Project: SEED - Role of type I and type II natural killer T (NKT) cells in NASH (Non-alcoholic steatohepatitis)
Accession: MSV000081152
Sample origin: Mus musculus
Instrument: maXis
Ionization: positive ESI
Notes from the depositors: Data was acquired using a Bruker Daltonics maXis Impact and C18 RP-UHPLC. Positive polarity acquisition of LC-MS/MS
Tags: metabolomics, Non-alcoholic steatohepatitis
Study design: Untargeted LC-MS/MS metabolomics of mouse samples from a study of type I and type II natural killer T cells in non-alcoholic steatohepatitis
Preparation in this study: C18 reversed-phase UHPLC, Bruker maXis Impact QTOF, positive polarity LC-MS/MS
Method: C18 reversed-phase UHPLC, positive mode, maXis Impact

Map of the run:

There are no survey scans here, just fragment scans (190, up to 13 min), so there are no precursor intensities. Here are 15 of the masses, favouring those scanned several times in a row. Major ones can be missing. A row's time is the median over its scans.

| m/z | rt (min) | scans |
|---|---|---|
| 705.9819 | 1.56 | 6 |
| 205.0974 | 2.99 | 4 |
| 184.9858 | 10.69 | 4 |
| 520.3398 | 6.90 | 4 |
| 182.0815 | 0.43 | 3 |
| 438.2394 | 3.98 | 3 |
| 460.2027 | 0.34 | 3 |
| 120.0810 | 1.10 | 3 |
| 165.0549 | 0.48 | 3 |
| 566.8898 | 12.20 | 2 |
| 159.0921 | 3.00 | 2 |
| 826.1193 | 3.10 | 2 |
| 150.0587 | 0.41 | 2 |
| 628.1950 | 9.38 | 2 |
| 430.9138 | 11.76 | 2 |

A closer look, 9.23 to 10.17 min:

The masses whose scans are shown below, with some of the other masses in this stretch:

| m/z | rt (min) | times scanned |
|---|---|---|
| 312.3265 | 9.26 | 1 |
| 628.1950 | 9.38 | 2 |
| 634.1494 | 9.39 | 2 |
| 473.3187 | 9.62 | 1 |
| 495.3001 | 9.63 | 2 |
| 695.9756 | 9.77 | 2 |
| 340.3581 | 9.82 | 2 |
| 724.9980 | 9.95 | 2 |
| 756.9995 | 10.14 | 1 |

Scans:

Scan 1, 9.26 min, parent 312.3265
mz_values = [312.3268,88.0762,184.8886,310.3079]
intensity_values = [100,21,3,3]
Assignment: Ion formula C20H42NO+; adduct and structure open. Estimated probability 0.99.
Assigned peaks: m/z 88.0762 C4H10NO+; m/z 312.3268 precursor

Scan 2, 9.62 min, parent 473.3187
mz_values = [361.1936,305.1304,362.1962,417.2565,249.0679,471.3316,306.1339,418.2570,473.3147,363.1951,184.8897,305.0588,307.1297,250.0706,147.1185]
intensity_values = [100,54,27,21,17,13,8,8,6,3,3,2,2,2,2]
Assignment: Ion C29H46O3P+, likely [M+H]+ of C29H45O3P; structure open. Estimated probability 0.94. Class: Benzene and substituted derivatives.
Structure candidates for C29H45O3P [M+H]+, most likely first: CC(C)(C)c1ccc(OP(C)(=O)Oc2ccc(C(C)(C)C)cc2C(C)(C)C)c(C(C)(C)C)c1, p=25%; bis(2,4-ditert-butylphenyl) methyl phosphite, COP(Oc1ccc(C(C)(C)C)cc1C(C)(C)C)Oc1ccc(C(C)(C)C)cc1C(C)(C)C, p=14%; Cc1cc(C(C)(C)C)c(OP(O)Oc2ccc(C(C)(C)C)cc2C(C)(C)C)c(C(C)(C)C)c1, p=11%; not listed, p=50%
Assigned peaks: m/z 249.0679 C13H14O3P+; m/z 305.1304 C17H22O3P+; m/z 361.1936 C21H30O3P+; m/z 417.2565 C25H38O3P+; m/z 473.3147 precursor

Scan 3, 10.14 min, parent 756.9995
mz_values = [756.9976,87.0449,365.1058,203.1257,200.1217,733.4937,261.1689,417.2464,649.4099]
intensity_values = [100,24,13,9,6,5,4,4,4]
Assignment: Formula only (level 4): C20H18BrFN8O18, [M+H]+.
Assigned peaks: m/z 87.0449 C4H7O2+; m/z 756.9976 precursor

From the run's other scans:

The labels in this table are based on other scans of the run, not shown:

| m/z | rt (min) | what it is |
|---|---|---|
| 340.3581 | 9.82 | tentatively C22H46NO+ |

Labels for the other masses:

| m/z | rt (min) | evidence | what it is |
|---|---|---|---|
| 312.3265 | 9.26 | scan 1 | C20H42NO+ |
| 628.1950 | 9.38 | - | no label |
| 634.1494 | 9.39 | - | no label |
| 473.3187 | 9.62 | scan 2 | probably C29H45O3P [M+H]+ |
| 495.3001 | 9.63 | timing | probably [M+Na]+ of the molecule that gives 473.3187 (C29H45O3P) |
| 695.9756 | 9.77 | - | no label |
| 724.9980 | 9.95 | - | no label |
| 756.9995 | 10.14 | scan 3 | probably C20H18BrFN8O18 [M+H]+ |

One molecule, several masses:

- At 9.62 min, 2 masses probably come from one molecule, C29H45O3P: 473.3187 [M+H]+ and 495.3001 [M+Na]+.